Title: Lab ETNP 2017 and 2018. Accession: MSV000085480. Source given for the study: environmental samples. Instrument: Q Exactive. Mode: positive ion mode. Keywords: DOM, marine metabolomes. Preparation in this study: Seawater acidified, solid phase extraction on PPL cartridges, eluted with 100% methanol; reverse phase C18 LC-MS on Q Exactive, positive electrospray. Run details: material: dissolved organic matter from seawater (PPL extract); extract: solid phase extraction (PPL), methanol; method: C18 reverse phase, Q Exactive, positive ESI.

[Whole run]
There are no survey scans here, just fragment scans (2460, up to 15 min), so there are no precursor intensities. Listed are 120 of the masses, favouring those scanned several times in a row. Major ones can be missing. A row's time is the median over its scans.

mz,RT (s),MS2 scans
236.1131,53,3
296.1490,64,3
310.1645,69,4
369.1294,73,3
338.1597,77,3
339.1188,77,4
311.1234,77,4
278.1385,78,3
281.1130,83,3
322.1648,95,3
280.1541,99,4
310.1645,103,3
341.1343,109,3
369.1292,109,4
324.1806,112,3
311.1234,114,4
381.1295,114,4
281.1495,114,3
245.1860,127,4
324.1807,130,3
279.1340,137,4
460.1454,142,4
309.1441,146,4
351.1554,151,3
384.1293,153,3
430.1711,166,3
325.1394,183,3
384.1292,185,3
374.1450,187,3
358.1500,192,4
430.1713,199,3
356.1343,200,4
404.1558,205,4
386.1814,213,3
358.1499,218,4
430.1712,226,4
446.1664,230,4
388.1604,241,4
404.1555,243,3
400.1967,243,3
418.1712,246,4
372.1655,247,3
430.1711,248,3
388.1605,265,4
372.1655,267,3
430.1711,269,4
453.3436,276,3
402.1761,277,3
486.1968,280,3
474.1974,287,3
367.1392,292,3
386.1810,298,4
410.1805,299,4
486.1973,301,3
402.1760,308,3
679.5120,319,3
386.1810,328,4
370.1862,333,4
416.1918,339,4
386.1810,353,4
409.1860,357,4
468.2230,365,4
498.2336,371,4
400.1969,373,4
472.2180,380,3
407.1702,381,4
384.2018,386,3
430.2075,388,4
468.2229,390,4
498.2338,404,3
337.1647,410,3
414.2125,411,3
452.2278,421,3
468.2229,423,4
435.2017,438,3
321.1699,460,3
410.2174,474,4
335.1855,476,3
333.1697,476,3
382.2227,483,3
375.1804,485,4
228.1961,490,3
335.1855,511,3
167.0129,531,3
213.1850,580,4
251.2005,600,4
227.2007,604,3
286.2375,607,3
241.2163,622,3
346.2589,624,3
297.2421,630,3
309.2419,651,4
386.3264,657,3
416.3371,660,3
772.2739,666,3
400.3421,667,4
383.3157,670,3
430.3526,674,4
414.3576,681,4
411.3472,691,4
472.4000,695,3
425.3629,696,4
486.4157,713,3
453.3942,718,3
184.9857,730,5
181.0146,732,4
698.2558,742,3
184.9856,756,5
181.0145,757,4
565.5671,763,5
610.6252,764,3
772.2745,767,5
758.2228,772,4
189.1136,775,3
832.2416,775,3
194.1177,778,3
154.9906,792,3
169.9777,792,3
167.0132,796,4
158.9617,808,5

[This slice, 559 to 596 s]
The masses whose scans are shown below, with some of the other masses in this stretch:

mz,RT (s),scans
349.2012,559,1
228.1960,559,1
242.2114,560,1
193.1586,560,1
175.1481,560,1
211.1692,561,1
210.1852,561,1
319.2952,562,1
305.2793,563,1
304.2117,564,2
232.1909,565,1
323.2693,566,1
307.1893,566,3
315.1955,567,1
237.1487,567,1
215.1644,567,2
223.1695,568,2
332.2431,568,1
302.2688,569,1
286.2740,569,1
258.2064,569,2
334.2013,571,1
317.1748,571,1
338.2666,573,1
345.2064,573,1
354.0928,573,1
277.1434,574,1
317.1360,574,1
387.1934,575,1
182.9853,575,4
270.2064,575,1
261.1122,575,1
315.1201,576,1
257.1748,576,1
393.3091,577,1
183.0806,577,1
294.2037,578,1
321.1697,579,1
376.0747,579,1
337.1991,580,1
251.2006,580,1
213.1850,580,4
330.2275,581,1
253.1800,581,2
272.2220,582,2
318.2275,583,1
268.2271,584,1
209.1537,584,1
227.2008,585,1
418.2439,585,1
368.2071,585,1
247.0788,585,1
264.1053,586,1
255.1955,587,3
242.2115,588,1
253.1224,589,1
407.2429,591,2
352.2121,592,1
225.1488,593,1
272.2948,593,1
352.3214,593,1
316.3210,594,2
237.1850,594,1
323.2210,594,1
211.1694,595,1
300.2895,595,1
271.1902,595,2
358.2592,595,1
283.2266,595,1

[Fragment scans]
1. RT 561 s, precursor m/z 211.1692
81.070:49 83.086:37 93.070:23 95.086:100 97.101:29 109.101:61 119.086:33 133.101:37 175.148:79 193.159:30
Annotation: Probably FA 13:1;O, C13H24O3, as [M+H-H2O]+.
Assigned peaks:
- m/z 81.070 C6H9+
- m/z 83.086 C6H11+
- m/z 93.070 C7H9+
- m/z 95.086 C7H11+
- m/z 97.101 C7H13+
- m/z 109.101 C8H13+
- m/z 133.101 C10H13+
- m/z 175.148 C13H19+ loss of 2 H2O
- m/z 193.159 C13H21O+ loss of H2O

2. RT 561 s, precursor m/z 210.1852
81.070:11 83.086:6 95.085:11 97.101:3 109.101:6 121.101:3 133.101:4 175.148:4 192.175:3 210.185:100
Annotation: The ion is C13H24NO+.
Assigned peaks:
- m/z 81.070 C6H9+
- m/z 83.086 C6H11+
- m/z 95.085 C7H11+
- m/z 97.101 C7H13+
- m/z 109.101 C8H13+
- m/z 121.101 C9H13+ loss of C4H11NO
- m/z 133.101 C10H13+
- m/z 175.148 C13H19+ loss of H2O + NH3
- m/z 192.175 C13H22N+ loss of H2O
- m/z 210.185 C13H24NO+ (precursor)

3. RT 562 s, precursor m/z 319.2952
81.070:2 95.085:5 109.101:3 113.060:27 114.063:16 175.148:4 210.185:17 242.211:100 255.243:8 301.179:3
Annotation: Low-mass fragments fit 95.085 C7H11+. Candidate ion formulas, none certain: C17H39N2O3+ 0.09.

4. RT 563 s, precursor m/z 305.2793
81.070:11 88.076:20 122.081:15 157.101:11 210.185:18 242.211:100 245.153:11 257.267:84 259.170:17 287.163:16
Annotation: Low-mass fragments fit 122.081 C4H12NO3+, 88.076 C4H10NO+, 81.070 C6H9+.

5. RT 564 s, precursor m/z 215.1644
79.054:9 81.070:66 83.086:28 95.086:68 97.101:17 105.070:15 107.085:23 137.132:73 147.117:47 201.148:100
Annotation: The ion is C12H23O3+.
Assigned peaks:
- m/z 79.054 C6H7+
- m/z 81.070 C6H9+
- m/z 83.086 C6H11+
- m/z 95.086 C7H11+
- m/z 97.101 C7H13+
- m/z 105.070 C8H9+
- m/z 107.085 C8H11+
- m/z 137.132 C10H17+ loss of C2H6O3
- m/z 147.117 C11H15+
- m/z 201.148 C11H21O3+ loss of CH2

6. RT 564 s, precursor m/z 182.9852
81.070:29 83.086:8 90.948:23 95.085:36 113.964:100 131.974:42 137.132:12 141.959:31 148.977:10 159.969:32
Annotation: Reads as inorganic or metal-containing ion. A better scan would help confirm this.

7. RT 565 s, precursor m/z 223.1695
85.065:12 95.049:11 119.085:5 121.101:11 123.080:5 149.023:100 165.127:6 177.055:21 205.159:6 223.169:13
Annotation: The ion is C14H23O2+. Some main peaks are unassigned, so the spectrum may be mixed.

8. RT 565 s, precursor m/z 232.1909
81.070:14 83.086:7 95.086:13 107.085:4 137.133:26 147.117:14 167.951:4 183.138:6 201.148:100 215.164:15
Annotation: The ion is C12H26NO3+. Class: Fatty Acyls.
Assigned peaks:
- m/z 81.070 C6H9+
- m/z 83.086 C6H11+
- m/z 95.086 C7H11+
- m/z 137.133 C10H17+
- m/z 147.117 C11H15+
- m/z 183.138 C11H19O2+
- m/z 201.148 C11H21O3+ loss of CH5N
- m/z 215.164 C12H23O3+ loss of NH3

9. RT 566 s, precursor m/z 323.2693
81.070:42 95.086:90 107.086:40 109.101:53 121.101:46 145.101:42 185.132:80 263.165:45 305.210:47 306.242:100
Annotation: Tentative composition C19H35N2O2+.
Assigned peaks:
- m/z 81.070 C6H9+
- m/z 95.086 C7H11+
- m/z 107.086 C8H11+
- m/z 109.101 C8H13+
- m/z 121.101 C9H13+
- m/z 145.101 C11H13+
- m/z 306.242 C19H32NO2+ loss of NH3

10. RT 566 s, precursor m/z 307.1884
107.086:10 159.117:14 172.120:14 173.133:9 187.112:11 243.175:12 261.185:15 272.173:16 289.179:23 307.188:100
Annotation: Low-mass fragments fit 107.086 C8H11+.

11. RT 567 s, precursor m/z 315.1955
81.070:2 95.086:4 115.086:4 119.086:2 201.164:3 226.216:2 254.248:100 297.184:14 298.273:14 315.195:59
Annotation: Tentative composition C20H27O3+. Some main peaks are unassigned, so the spectrum may be mixed.

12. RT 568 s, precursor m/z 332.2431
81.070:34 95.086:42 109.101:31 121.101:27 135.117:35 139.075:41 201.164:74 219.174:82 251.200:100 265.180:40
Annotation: Likely formula C17H30O5 ([M+NH4]+, ion C17H34NO5+).
Assigned peaks:
- m/z 81.070 C6H9+
- m/z 95.086 C7H11+
- m/z 109.101 C8H13+
- m/z 121.101 C9H13+
- m/z 135.117 C10H15+
- m/z 139.075 C8H11O2+
- m/z 201.164 C15H21+
- m/z 219.174 C15H23O+
- m/z 251.200 C16H27O2+
- m/z 265.180 C16H25O3+

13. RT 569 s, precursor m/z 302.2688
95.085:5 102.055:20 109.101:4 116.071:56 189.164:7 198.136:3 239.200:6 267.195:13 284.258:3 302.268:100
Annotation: Tentatively CCCCCCCCCCCCCNC(C(=O)O)C(C)O or a related isomer (C17H35NO3, [M+H]+).
Assigned peaks:
- m/z 95.085 C7H11+
- m/z 102.055 C4H8NO2+
- m/z 109.101 C8H13+
- m/z 116.071 C5H10NO2+
- m/z 189.164 C14H21+
- m/z 239.200 C15H27O2+
- m/z 284.258 C17H34NO2+ loss of H2O
- m/z 302.268 C17H36NO3+ (precursor)

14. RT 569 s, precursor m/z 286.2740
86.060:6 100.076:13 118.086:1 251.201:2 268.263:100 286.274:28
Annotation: Likely formula C17H35NO2 ([M+H]+, ion C17H36NO2+).
Assigned peaks:
- m/z 86.060 C4H8NO+
- m/z 100.076 C5H10NO+
- m/z 268.263 C17H34NO+ loss of H2O
- m/z 286.274 C17H36NO2+ (precursor)

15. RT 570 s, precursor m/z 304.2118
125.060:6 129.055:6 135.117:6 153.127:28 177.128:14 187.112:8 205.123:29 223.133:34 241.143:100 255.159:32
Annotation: Likely formula C15H26O5 ([M+NH4]+, ion C15H30NO5+).
Assigned peaks:
- m/z 125.060 C7H9O2+
- m/z 129.055 C6H9O3+
- m/z 135.117 C10H15+
- m/z 153.127 C10H17O+
- m/z 177.128 C12H17O+
- m/z 187.112 C13H15O+
- m/z 205.123 C13H17O2+
- m/z 223.133 C13H19O3+
- m/z 241.143 C13H21O4+
- m/z 255.159 C14H23O4+

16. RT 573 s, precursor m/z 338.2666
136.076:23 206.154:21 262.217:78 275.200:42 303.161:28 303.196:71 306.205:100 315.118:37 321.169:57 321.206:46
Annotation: Tentative composition C18H37NNaO3+. Another ion of the same compound would help confirm this.

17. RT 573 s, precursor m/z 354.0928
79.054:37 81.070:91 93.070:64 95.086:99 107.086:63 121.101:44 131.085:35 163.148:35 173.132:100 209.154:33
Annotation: Low-mass fragments fit 131.085 C10H11+, 121.101 C9H13+, 107.086 C8H11+, 95.086 C7H11+, 93.070 C7H9+, 81.070 C6H9+, 79.054 C6H7+. Candidate ion formulas, none certain: C17H21ClNO3S+ 0.30; C15H20N3O3S2+ 0.11.

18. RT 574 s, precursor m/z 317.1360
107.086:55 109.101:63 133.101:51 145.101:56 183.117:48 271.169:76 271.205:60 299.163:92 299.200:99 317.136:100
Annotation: Likely formula C16H22O5 ([M+Na]+, ion C16H22NaO5+).
Assigned peaks:
- m/z 107.086 C8H11+
- m/z 109.101 C8H13+
- m/z 133.101 C10H13+
- m/z 145.101 C11H13+
- m/z 183.117 C14H15+
- m/z 317.136 C16H22NaO5+ (precursor)

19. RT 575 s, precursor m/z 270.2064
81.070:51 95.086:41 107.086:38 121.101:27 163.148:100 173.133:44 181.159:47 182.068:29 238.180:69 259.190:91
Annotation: The ion is C15H28NO3+.
Assigned peaks:
- m/z 81.070 C6H9+
- m/z 95.086 C7H11+
- m/z 107.086 C8H11+
- m/z 121.101 C9H13+
- m/z 163.148 C12H19+
- m/z 173.133 C13H17+
- m/z 181.159 C12H21O+ loss of C3H7NO2
- m/z 238.180 C14H24NO2+ loss of CH4O

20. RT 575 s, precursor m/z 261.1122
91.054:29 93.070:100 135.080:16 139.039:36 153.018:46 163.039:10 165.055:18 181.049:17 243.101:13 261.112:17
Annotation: The ion is C15H17O4+.
Assigned peaks:
- m/z 91.054 C7H7+
- m/z 93.070 C7H9+
- m/z 135.080 C9H11O+
- m/z 139.039 C7H7O3+
- m/z 153.018 C7H5O4+
- m/z 163.039 C9H7O3+ loss of C6H10O
- m/z 165.055 C9H9O3+ loss of C6H8O
- m/z 181.049 C9H9O4+ loss of C6H8
- m/z 243.101 C15H15O3+ loss of H2O
- m/z 261.112 C15H17O4+ (precursor)

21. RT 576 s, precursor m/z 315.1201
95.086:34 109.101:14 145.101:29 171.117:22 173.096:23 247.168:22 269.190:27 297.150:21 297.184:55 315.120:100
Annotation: Low-mass fragments fit 171.117 C13H15+, 145.101 C11H13+, 109.101 C8H13+, 95.086 C7H11+.

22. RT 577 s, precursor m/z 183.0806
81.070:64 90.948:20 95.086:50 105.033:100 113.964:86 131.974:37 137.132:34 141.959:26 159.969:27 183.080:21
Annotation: [M+H]+ of C13H10O, probably Benzophenone, O=C(c1ccccc1)c1ccccc1.

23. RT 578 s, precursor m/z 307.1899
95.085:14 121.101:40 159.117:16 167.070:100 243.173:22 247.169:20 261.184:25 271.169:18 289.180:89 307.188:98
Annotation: The ion is C18H27O4+.
Assigned peaks:
- m/z 95.085 C7H11+
- m/z 121.101 C9H13+
- m/z 159.117 C12H15+
- m/z 167.070 C9H11O3+
- m/z 243.173 C17H23O+ loss of CH2O2 + H2O
- m/z 247.169 C16H23O2+ loss of C2H4O2
- m/z 261.184 C17H25O2+ loss of CH2O2
- m/z 271.169 C18H23O2+ loss of 2 H2O
- m/z 289.180 C18H25O3+ loss of H2O
- m/z 307.188 C18H27O4+ (precursor)

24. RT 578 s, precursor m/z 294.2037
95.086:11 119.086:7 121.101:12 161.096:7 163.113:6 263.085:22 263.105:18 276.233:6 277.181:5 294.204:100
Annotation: The ion is C15H29NNaO3+. Another ion of the same compound would help confirm this.

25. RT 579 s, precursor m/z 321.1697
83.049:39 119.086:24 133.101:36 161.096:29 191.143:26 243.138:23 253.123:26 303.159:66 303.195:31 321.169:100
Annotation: Likely formula C18H24O5 ([M+H]+, ion C18H25O5+).
Assigned peaks:
- m/z 83.049 C5H7O+
- m/z 119.086 C9H11+
- m/z 133.101 C10H13+
- m/z 161.096 C11H13O+
- m/z 191.143 C13H19O+
- m/z 243.138 C16H19O2+ loss of C2H6O3
- m/z 253.123 C17H17O2+
- m/z 303.159 C18H23O4+ loss of H2O
- m/z 321.169 C18H25O5+ (precursor)

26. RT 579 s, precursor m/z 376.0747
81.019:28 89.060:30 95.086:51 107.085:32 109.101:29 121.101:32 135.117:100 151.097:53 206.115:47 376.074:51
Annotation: Low-mass fragments fit 135.117 C10H15+, 121.101 C9H13+, 109.101 C8H13+, 107.085 C8H11+, 95.086 C7H11+, 89.060 C4H9O2+. Often a marker: 89.060 (polyethylene glycol unit); isomers are possible.

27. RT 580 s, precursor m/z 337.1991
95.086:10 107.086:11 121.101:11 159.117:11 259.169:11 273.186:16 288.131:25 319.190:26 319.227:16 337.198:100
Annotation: Precursor loses H2O to 319.190. Low-mass fragments fit 159.117 C12H15+, 121.101 C9H13+, 107.086 C8H11+, 95.086 C7H11+.

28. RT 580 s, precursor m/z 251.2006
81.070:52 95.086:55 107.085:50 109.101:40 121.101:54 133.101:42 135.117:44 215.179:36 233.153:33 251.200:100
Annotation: The ion is C16H27O2+.
Assigned peaks:
- m/z 81.070 C6H9+
- m/z 95.086 C7H11+
- m/z 107.085 C8H11+
- m/z 109.101 C8H13+
- m/z 121.101 C9H13+
- m/z 133.101 C10H13+
- m/z 135.117 C10H15+
- m/z 215.179 C16H23+ loss of 2 H2O
- m/z 251.200 C16H27O2+ (precursor)

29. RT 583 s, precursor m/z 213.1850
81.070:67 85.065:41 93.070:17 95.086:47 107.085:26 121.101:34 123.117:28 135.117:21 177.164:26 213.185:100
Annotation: Likely formula C13H24O2 ([M+H]+, ion C13H25O2+).
Assigned peaks:
- m/z 81.070 C6H9+
- m/z 85.065 C5H9O+
- m/z 93.070 C7H9+
- m/z 95.086 C7H11+
- m/z 107.085 C8H11+
- m/z 123.117 C9H15+ loss of C4H10O2
- m/z 135.117 C10H15+
- m/z 177.164 C13H21+ loss of 2 H2O
- m/z 213.185 C13H25O2+ (precursor)

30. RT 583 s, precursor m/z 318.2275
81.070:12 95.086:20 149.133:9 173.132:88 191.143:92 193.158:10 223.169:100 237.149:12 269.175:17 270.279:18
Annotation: Likely formula C16H28O5 ([M+NH4]+, ion C16H32NO5+).
Assigned peaks:
- m/z 81.070 C6H9+
- m/z 95.086 C7H11+
- m/z 149.133 C11H17+
- m/z 173.132 C13H17+
- m/z 191.143 C13H19O+
- m/z 193.158 C13H21O+
- m/z 223.169 C14H23O2+
- m/z 237.149 C14H21O3+
- m/z 269.175 C15H25O4+

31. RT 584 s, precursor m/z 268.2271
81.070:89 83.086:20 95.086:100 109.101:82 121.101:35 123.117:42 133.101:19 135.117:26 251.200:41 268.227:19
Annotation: The ion is C16H30NO2+.
Assigned peaks:
- m/z 81.070 C6H9+
- m/z 83.086 C6H11+
- m/z 95.086 C7H11+
- m/z 109.101 C8H13+
- m/z 121.101 C9H13+
- m/z 123.117 C9H15+
- m/z 133.101 C10H13+
- m/z 135.117 C10H15+
- m/z 251.200 C16H27O2+ loss of NH3
- m/z 268.227 C16H30NO2+ (precursor)

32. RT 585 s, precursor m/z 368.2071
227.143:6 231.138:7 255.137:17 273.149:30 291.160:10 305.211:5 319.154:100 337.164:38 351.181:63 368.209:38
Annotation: Likely formula C19H26O6 ([M+NH4]+, ion C19H30NO6+).
Assigned peaks:
- m/z 227.143 C16H19O+
- m/z 231.138 C15H19O2+
- m/z 255.137 C17H19O2+
- m/z 273.149 C17H21O3+
- m/z 291.160 C17H23O4+ loss of C2H7NO2
- m/z 319.154 C18H23O5+
- m/z 337.164 C18H25O6+ loss of CH5N
- m/z 351.181 C19H27O6+ loss of NH3
- m/z 368.209 C19H30NO6+ (precursor)

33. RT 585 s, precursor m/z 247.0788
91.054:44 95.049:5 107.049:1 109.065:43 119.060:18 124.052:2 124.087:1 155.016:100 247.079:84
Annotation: [M+H]+ of C14H14O2S; best candidate, uncertain: 1-methyl-4-(4-methylphenyl)sulfonylbenzene, Cc1ccc(S(=O)(=O)c2ccc(C)cc2)cc1. Class: Benzene and substituted derivatives.
Structure candidates for C14H14O2S [M+H]+, most likely first:
- 0.63 1-methyl-4-(4-methylphenyl)sulfonylbenzene, Cc1ccc(S(=O)(=O)c2ccc(C)cc2)cc1
- 0.04 1-methyl-2-(2-methylphenyl)sulfonylbenzene, Cc1ccccc1S(=O)(=O)c1ccccc1C
- 0.03 1-methyl-3-(3-methylphenyl)sulfonylbenzene, Cc1cccc(S(=O)(=O)c2cccc(C)c2)c1
- 0.30 something else
Assigned peaks:
- m/z 91.054 C7H7+
- m/z 95.049 C6H7O+
- m/z 109.065 C7H9O+
- m/z 155.016 C7H7O2S+ loss of C7H8
- m/z 247.079 C14H15O2S+ (precursor)

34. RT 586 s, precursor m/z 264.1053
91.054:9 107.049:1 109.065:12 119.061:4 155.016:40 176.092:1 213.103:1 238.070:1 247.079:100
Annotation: Comes out with scan 33, and the two masses fit one molecule, C14H14O2S, as [M+H]+ there and [M+NH4]+ here. So this ion is probably C14H18NO2S+.
Assigned peaks:
- m/z 91.054 C7H7+
- m/z 109.065 C7H9O+
- m/z 155.016 C7H7O2S+
- m/z 247.079 C14H15O2S+ loss of NH3

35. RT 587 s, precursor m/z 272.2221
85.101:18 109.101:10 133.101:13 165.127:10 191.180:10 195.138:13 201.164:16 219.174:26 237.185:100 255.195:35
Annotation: Likely formula C15H26O3 ([M+NH4]+, ion C15H30NO3+).
Assigned peaks:
- m/z 85.101 C6H13+
- m/z 109.101 C8H13+
- m/z 133.101 C10H13+
- m/z 191.180 C14H23+
- m/z 195.138 C12H19O2+
- m/z 201.164 C15H21+
- m/z 219.174 C15H23O+ loss of 2 H2O + NH3
- m/z 237.185 C15H25O2+ loss of H2O + NH3
- m/z 255.195 C15H27O3+ loss of NH3

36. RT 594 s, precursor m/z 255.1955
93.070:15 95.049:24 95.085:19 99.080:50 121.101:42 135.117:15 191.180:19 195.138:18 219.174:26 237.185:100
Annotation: The ion is C15H27O3+.
Assigned peaks:
- m/z 93.070 C7H9+
- m/z 95.049 C6H7O+
- m/z 95.085 C7H11+
- m/z 99.080 C6H11O+
- m/z 121.101 C9H13+
- m/z 135.117 C10H15+
- m/z 191.180 C14H23+ loss of CH2O2 + H2O
- m/z 195.138 C12H19O2+ loss of C3H8O
- m/z 219.174 C15H23O+ loss of 2 H2O
- m/z 237.185 C15H25O2+ loss of H2O

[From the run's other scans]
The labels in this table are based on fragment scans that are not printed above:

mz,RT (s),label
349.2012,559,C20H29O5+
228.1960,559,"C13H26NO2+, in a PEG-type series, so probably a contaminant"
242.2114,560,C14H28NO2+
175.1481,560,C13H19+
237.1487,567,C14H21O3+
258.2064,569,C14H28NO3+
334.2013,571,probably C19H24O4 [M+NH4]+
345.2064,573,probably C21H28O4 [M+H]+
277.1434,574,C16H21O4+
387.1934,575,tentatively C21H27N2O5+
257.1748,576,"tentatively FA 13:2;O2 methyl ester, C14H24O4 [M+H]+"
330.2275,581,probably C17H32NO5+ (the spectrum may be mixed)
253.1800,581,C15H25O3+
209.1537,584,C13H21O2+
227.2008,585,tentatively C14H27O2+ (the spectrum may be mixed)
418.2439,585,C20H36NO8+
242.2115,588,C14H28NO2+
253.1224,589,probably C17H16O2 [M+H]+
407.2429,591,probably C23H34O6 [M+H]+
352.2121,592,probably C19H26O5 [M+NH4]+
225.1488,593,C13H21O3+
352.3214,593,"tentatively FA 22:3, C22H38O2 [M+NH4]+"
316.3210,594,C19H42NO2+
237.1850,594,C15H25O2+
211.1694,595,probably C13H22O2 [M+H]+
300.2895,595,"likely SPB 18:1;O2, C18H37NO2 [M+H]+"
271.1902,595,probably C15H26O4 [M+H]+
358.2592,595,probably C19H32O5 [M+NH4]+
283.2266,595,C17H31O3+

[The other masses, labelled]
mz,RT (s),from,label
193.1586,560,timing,probably [M+H-2H2O]+ of the molecule that gives 211.1692 (likely FA 13:1;O)
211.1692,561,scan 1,"likely FA 13:1;O, C13H24O3 [M+H-H2O]+"
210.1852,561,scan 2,C13H24NO+
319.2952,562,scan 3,unknown
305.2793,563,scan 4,unknown
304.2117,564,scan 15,probably C15H26O5 [M+NH4]+
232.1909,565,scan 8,C12H26NO3+
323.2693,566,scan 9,tentatively C19H35N2O2+
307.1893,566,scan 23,C18H27O4+
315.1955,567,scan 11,tentatively C20H27O3+ (the spectrum may be mixed)
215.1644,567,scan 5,C12H23O3+
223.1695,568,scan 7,probably C14H23O2+ (the spectrum may be mixed)
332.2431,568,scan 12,probably C17H30O5 [M+NH4]+
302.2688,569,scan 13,"tentatively CCCCCCCCCCCCCNC(C(=O)O)C(C)O or an isomer, C17H35NO3 [M+H]+"
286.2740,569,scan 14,probably C17H35NO2 [M+H]+
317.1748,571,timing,probably [M+H]+ of the molecule that gives 334.2013 (C19H24O4)
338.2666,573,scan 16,tentatively C18H37NNaO3+
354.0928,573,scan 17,unknown
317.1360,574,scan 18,probably C16H22O5 [M+Na]+
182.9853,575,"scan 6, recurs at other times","probably an inorganic or metal-containing ion (perhaps background, or a peak's tail)"
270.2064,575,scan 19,C15H28NO3+
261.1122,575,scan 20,C15H17O4+
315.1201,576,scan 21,unknown
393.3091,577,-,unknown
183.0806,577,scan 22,"likely Benzophenone, C13H10O [M+H]+, usually a lab contaminant"
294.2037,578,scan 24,probably C15H29NNaO3+
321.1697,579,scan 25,probably C18H24O5 [M+H]+
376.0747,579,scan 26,unknown
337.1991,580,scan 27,unknown
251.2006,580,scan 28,C16H27O2+
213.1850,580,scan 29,probably C13H24O2 [M+H]+
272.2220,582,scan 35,"probably C15H26O3 [M+NH4]+, in a PEG-type series, so probably a contaminant"
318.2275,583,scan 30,probably C16H28O5 [M+NH4]+
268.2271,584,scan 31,C16H30NO2+
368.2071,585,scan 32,probably C19H26O6 [M+NH4]+
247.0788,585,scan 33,"tentatively 1-methyl-4-(4-methylphenyl)sulfonylbenzene, C14H14O2S [M+H]+, usually a lab contaminant"
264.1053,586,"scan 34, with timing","probably [M+NH4]+ of the molecule that gives 247.0788 (tentatively 1-methyl-4-(4-methylphenyl)sulfonylbenzene), usually a lab contaminant"
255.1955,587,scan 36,C15H27O3+
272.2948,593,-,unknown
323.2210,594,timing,probably [M+H-H2O]+ of the molecule that gives 358.2592 (C19H32O5)

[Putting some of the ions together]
- At 561 s, 2 masses probably come from one molecule, likely FA 13:1;O (C13H24O3): 211.1692 [M+H-H2O]+ and 193.1586 [M+H-2H2O]+.
- At 571 s, 2 masses probably come from one molecule, C19H24O4: 334.2013 [M+NH4]+ and 317.1748 [M+H]+.
- At 585 s, 2 masses probably come from one molecule, tentatively 1-methyl-4-(4-methylphenyl)sulfonylbenzene (C14H14O2S), usually a lab contaminant: 247.0788 [M+H]+ and 264.1053 [M+NH4]+.
- At 595 s, 2 masses probably come from one molecule, C19H32O5: 358.2592 [M+NH4]+ and 323.2210 [M+H-H2O]+.